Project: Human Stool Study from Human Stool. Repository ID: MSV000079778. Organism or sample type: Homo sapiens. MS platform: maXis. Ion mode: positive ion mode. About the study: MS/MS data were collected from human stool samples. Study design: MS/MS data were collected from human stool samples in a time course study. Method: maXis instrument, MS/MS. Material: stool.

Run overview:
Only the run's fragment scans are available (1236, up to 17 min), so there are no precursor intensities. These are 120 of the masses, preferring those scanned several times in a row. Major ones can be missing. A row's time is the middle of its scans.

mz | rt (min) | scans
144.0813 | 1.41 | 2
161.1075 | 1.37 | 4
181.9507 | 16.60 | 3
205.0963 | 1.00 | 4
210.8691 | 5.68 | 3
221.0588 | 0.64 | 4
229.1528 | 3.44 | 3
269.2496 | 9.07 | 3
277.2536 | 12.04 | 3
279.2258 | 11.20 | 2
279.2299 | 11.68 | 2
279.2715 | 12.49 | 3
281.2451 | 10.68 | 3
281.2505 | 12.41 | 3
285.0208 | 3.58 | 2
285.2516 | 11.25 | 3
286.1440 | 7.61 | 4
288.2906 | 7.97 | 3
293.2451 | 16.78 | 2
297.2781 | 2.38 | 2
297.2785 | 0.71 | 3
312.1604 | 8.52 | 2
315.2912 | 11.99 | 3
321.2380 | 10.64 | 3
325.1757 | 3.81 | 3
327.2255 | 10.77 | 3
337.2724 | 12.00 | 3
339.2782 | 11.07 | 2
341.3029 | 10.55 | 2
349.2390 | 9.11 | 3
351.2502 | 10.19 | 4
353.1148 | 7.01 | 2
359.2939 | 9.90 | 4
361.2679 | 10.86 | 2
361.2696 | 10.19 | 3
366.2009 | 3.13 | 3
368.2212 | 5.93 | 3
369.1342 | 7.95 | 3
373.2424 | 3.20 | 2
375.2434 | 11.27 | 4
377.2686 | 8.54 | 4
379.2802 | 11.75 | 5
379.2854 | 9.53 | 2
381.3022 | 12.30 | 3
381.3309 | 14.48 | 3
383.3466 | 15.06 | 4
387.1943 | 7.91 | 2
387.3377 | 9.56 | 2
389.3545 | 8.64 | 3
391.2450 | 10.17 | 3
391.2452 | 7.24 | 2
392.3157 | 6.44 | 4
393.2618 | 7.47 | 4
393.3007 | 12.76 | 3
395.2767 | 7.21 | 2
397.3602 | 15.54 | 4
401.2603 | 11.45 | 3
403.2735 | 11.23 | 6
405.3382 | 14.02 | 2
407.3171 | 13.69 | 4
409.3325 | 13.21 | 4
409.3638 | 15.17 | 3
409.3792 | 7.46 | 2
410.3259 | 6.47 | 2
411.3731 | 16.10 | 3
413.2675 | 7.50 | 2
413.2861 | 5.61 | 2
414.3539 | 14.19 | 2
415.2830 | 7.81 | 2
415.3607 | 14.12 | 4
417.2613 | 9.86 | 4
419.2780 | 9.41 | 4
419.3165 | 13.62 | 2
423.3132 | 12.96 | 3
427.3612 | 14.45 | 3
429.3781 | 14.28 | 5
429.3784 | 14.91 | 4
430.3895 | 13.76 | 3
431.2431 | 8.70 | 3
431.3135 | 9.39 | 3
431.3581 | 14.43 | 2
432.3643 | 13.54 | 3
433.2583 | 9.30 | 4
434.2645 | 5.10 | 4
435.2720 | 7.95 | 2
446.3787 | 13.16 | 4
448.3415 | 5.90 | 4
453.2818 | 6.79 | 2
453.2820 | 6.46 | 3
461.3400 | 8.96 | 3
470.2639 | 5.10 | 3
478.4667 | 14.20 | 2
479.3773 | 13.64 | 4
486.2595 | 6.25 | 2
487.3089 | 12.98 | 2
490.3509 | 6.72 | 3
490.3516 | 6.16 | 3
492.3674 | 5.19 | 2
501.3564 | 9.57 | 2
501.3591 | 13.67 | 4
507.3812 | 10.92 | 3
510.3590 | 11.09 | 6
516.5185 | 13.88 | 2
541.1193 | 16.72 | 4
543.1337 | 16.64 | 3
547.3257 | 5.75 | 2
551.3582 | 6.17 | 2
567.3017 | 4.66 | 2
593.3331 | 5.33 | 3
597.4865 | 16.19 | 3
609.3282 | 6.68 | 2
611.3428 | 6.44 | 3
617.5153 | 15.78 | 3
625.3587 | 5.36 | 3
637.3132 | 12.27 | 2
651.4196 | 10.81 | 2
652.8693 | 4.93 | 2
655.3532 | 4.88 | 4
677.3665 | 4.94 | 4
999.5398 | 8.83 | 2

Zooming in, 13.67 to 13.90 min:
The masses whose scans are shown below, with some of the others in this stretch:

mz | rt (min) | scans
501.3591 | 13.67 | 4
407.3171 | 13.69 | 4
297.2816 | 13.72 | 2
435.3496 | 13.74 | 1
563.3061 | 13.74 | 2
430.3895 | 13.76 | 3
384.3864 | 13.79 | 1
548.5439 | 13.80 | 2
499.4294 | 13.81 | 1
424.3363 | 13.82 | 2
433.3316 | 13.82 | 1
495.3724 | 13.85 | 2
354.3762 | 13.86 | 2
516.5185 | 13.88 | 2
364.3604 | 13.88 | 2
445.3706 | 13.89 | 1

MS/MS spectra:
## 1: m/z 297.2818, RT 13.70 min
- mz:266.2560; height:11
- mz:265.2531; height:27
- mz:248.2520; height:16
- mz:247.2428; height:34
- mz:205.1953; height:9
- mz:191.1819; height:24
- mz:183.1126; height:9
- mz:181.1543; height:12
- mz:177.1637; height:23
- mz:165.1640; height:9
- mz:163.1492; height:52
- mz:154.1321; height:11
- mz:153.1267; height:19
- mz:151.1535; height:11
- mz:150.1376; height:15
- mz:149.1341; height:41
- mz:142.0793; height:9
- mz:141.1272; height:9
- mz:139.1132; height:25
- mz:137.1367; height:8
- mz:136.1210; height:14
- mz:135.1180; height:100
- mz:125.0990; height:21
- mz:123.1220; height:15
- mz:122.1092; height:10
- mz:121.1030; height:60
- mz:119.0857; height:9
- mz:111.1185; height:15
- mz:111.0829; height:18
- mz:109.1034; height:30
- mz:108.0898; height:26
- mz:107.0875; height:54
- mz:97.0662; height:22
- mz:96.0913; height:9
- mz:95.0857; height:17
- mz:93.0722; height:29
Tentatively the lipid FA 18:1 methyl ester (C19H36O2, [M+H]+). (p = 0.55)

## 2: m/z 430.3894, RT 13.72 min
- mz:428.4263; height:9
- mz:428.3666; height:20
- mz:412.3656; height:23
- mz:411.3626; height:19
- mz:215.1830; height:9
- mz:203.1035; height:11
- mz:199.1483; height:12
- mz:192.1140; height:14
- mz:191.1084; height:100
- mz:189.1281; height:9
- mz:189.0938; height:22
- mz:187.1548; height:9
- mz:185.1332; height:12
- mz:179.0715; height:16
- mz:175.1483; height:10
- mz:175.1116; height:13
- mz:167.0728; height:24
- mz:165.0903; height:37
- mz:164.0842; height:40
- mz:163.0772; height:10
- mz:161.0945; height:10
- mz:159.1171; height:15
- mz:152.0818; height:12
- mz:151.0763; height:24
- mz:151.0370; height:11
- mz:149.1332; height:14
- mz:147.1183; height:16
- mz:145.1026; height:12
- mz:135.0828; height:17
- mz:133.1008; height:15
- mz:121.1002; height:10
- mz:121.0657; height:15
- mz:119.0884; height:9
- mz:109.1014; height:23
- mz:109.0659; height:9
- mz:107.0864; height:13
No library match. Tentative formulas, best first: C25H52NO4+ 0.69. Assuming C25H52NO4+: fragments: 165.0903 C10H13O2+, 151.0763 C9H11O2+, 109.1014 C8H13+.

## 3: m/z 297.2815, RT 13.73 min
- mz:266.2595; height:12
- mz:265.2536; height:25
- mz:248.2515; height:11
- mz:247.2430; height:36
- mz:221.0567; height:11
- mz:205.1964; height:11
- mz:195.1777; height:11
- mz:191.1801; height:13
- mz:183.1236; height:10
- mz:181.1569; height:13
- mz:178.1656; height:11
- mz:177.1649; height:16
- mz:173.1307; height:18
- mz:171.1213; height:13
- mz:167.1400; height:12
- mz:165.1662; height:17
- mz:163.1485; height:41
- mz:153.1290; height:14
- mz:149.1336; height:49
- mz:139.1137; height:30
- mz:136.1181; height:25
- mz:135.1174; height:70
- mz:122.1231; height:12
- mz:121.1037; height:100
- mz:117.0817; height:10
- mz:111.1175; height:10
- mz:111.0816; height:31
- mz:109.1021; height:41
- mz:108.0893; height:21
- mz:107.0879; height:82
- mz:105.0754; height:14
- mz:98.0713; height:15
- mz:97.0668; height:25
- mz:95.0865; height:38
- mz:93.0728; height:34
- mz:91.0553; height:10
Ion formula C19H37O2+; adduct and structure open. (p = 0.98) Likely class: Fatty Acyls. A better scan would help confirm this.

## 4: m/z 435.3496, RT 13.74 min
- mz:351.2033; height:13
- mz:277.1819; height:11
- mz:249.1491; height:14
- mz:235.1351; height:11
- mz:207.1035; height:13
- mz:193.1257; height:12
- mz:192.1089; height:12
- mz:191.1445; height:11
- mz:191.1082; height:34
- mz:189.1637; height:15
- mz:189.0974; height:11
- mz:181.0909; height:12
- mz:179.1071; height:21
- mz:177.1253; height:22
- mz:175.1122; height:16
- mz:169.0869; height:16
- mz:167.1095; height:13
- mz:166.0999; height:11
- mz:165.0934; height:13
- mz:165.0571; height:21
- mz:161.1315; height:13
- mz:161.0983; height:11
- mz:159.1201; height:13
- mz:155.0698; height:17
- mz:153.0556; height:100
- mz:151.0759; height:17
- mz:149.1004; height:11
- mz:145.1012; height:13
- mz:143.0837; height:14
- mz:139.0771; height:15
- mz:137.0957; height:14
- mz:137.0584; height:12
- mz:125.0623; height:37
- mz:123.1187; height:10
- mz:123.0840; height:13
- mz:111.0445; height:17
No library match. No confident formula. Fragments with one fitting formula: 123.1187 C9H15+.

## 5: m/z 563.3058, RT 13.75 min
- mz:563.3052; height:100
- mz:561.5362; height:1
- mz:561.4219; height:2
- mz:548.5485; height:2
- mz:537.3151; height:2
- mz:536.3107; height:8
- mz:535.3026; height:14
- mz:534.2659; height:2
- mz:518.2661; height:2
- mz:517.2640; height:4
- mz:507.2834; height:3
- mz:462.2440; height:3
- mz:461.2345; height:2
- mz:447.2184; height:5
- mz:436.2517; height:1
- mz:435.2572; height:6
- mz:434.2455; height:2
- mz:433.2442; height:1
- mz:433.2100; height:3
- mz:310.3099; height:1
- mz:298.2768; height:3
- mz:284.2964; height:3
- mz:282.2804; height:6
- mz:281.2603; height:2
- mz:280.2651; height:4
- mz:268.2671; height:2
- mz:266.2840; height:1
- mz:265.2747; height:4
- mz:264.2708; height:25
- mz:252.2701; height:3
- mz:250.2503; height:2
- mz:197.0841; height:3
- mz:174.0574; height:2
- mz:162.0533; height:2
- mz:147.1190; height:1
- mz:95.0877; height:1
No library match. No confident formula. Mass differences fit C2H6O to 517.2640. Fragments with one fitting formula: 95.0877 C7H11+.

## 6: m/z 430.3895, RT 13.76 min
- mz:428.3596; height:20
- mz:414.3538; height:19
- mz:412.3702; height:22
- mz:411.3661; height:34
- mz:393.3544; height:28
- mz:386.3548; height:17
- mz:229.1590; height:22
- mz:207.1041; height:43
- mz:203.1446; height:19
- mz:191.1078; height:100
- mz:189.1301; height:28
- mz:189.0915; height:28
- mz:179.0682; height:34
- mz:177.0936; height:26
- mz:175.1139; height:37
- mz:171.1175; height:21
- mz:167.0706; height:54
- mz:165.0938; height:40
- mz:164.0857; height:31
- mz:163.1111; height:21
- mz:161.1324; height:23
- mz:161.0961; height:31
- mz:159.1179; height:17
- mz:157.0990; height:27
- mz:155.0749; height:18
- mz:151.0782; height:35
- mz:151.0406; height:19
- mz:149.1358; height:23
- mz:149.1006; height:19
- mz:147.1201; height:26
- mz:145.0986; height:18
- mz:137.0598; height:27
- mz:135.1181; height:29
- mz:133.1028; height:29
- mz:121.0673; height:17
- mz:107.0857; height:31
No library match. Tentative formulas, best first: C25H52NO4+ 0.56. Assuming C25H52NO4+: assigned ions: 175.1139 C12H15O+, 161.0961 C11H13O+, 133.1028 C10H13+, 107.0857 C8H11+.

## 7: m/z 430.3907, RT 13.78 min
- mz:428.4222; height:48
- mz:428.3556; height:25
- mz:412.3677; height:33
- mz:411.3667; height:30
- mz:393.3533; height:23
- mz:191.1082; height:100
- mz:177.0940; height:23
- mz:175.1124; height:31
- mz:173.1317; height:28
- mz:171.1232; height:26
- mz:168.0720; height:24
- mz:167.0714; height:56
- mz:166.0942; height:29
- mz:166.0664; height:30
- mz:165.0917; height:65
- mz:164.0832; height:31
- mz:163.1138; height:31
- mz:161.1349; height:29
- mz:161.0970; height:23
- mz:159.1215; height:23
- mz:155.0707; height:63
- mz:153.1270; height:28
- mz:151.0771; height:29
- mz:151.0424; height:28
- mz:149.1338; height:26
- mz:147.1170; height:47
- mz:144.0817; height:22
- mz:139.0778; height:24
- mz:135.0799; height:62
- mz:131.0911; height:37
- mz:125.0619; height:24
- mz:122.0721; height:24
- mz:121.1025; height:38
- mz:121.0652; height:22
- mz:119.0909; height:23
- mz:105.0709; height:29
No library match. Tentative formulas, best first: C25H52NO4+ 0.68. Assuming C25H52NO4+: assigned ions: 165.0917 C10H13O2+, 155.0707 C8H11O3+.

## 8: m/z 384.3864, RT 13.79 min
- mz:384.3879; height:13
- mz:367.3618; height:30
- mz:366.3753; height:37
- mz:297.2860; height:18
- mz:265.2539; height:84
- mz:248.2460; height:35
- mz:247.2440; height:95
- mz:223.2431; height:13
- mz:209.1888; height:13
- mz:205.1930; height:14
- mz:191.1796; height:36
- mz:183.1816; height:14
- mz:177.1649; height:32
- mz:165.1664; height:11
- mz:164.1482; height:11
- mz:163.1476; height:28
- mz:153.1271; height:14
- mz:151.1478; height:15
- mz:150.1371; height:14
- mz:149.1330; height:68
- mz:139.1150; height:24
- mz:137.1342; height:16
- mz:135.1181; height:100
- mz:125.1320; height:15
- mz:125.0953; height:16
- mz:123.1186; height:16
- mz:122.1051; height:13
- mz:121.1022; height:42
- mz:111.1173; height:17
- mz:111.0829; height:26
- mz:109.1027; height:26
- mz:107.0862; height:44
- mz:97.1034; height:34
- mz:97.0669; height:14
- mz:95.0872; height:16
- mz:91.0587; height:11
Fragment formulas: 149.1330 C11H17+, 135.1181 C10H15+. Best ion formula, uncertain: C24H50NO2+. (p = 0.53)

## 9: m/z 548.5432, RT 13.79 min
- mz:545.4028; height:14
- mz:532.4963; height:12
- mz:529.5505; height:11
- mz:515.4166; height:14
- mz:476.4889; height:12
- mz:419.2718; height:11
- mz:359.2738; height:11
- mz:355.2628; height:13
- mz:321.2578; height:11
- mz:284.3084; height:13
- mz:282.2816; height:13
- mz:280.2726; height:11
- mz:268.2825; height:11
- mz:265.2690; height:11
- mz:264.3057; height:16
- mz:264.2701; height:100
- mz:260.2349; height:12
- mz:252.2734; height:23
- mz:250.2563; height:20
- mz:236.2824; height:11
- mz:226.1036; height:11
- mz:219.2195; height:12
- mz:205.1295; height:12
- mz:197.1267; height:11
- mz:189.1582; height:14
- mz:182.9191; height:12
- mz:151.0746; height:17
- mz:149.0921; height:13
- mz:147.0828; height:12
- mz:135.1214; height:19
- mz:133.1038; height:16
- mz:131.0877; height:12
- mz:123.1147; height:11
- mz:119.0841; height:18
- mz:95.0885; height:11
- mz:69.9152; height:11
Assigned product ions: 264.2701 C18H34N+, 250.2563 C17H32N+. Cer 18:1;O2/18:0, C36H71NO3, [M+H-H2O]+; ceramide by its class-specific fragments. Double-bond positions are not determined.

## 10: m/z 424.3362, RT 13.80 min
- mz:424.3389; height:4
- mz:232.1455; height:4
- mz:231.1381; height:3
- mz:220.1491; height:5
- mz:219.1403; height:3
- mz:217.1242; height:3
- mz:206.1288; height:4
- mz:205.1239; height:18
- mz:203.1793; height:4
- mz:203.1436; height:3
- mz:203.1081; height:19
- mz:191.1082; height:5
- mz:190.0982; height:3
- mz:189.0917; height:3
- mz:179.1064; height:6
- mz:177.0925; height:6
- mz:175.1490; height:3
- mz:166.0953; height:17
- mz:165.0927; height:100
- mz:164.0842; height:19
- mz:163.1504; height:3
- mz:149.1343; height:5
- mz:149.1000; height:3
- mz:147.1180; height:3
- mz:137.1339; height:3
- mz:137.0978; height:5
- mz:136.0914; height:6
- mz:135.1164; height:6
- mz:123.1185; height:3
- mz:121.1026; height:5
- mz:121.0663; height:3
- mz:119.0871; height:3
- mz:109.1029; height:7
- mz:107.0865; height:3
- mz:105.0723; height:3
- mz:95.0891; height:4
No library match. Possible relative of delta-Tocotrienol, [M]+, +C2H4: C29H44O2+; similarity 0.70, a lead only. No confident formula. Fragments with one fitting formula: 109.1029 C8H13+.

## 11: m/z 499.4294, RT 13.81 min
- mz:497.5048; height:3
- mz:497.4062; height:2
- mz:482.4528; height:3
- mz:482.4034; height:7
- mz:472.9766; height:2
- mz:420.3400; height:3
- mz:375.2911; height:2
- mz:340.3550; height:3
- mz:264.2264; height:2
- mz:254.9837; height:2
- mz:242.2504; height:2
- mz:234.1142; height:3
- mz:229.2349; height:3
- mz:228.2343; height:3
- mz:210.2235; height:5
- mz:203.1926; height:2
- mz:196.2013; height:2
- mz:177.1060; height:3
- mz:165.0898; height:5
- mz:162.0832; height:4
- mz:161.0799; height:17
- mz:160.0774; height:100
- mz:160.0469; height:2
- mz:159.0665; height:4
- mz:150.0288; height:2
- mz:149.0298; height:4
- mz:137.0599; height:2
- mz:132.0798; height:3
[M+H]+ of C32H54N2O2; probably N-behenoyl-5-hydroxytryptamide, CCCCCCCCCCCCCCCCCCCCCC(=O)NCCc1c[nH]c2ccc(O)cc12 or a near isomer. (p = 0.84) Likely class: Indoles and derivatives.

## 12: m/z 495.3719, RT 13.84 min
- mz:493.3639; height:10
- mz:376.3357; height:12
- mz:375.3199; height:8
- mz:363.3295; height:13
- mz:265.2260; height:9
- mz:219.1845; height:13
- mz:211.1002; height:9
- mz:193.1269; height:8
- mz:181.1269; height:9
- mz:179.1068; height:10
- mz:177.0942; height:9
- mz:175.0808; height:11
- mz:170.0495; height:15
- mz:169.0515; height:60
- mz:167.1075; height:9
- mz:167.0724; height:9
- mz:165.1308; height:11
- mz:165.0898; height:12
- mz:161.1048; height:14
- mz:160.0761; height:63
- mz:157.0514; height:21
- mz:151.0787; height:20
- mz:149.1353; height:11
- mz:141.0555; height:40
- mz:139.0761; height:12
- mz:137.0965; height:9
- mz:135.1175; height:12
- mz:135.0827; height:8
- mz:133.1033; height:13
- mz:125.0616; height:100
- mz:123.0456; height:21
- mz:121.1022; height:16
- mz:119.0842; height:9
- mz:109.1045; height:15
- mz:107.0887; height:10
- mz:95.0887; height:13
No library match. No confident formula. Mass differences fit C5H8O4 to 363.3295. Fragments with one fitting formula: 121.1022 C9H13+.

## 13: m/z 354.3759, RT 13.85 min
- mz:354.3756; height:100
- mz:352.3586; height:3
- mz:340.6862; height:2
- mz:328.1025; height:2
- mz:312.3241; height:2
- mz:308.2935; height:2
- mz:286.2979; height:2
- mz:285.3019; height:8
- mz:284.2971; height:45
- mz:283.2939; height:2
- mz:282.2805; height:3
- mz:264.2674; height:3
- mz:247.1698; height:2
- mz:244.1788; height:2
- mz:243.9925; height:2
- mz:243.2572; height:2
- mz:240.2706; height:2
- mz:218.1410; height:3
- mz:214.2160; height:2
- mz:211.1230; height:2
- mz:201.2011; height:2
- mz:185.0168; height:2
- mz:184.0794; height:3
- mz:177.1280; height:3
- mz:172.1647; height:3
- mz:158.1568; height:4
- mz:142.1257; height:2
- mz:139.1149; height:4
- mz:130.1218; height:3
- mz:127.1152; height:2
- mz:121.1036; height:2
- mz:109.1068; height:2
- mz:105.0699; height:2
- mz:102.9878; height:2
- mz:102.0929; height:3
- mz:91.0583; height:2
Assigned ions: 284.2971 C18H38NO+, 130.1218 C7H16NO+. Ion C23H48NO+, likely [M+H]+ of C23H47NO; structure open. (p = 0.81).
Structure candidates for C23H47NO [M+H]+, most likely first: amylamine-C18:0, CCCCCCCCCCCCCCCCCC(=O)NCCCCC 7%; N-(3-methylbutyl)octadecanamide, CCCCCCCCCCCCCCCCCC(=O)NCCC(C)C 7%; something else 86%

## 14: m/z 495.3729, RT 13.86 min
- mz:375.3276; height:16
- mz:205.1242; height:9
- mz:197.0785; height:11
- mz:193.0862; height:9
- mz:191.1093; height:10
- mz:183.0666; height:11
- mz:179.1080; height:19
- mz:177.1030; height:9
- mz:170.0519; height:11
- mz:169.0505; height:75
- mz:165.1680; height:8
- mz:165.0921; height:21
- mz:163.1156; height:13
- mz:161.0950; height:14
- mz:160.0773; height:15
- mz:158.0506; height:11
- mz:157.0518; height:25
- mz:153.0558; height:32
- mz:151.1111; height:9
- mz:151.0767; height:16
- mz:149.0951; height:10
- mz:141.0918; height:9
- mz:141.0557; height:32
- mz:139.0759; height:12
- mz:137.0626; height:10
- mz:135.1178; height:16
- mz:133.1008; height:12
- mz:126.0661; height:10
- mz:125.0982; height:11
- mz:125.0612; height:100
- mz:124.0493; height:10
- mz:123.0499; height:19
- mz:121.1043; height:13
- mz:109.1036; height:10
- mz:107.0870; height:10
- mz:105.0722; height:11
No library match. No confident formula. Fragments with one fitting formula: 135.1178 C10H15+, 125.0982 C8H13O+, 107.0870 C8H11+.

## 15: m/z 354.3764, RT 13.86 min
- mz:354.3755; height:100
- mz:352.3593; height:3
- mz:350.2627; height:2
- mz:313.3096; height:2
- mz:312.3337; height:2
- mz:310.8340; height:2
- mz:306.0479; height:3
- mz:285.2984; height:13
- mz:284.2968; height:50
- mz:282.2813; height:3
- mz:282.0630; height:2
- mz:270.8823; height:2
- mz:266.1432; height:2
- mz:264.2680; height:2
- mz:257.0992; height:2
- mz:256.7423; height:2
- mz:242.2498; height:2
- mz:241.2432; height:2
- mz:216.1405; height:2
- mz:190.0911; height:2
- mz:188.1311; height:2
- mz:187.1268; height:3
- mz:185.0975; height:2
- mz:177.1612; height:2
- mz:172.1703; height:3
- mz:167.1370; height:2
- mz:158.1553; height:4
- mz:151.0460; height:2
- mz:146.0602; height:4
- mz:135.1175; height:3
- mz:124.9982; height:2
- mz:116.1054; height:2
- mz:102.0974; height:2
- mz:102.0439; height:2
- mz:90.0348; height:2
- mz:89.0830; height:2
Assigned product ions: 284.2968 C18H38NO+, 158.1553 C9H20NO+, 135.1175 C10H15+. Ion C23H48NO+, likely [M+H]+ of C23H47NO; structure open. (p = 0.80)

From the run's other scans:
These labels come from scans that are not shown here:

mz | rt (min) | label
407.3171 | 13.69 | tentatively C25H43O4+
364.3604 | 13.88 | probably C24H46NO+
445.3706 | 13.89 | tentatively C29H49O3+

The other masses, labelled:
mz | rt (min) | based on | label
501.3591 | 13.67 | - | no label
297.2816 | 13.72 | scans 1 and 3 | tentatively FA 18:1 methyl ester, C19H36O2 [M+H]+
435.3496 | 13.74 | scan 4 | no label
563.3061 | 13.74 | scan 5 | no label
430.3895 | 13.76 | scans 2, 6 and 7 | no label
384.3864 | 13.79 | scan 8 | tentatively C24H50NO2+
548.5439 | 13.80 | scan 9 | Cer 18:1;O2/18:0, C36H71NO3 [M+H-H2O]+
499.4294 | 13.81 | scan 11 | likely N-behenoyl-5-hydroxytryptamide or an isomer, C32H54N2O2 [M+H]+
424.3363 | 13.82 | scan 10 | no label
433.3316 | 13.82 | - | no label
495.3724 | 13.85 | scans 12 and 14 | no label
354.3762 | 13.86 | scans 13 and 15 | probably C23H47NO [M+H]+
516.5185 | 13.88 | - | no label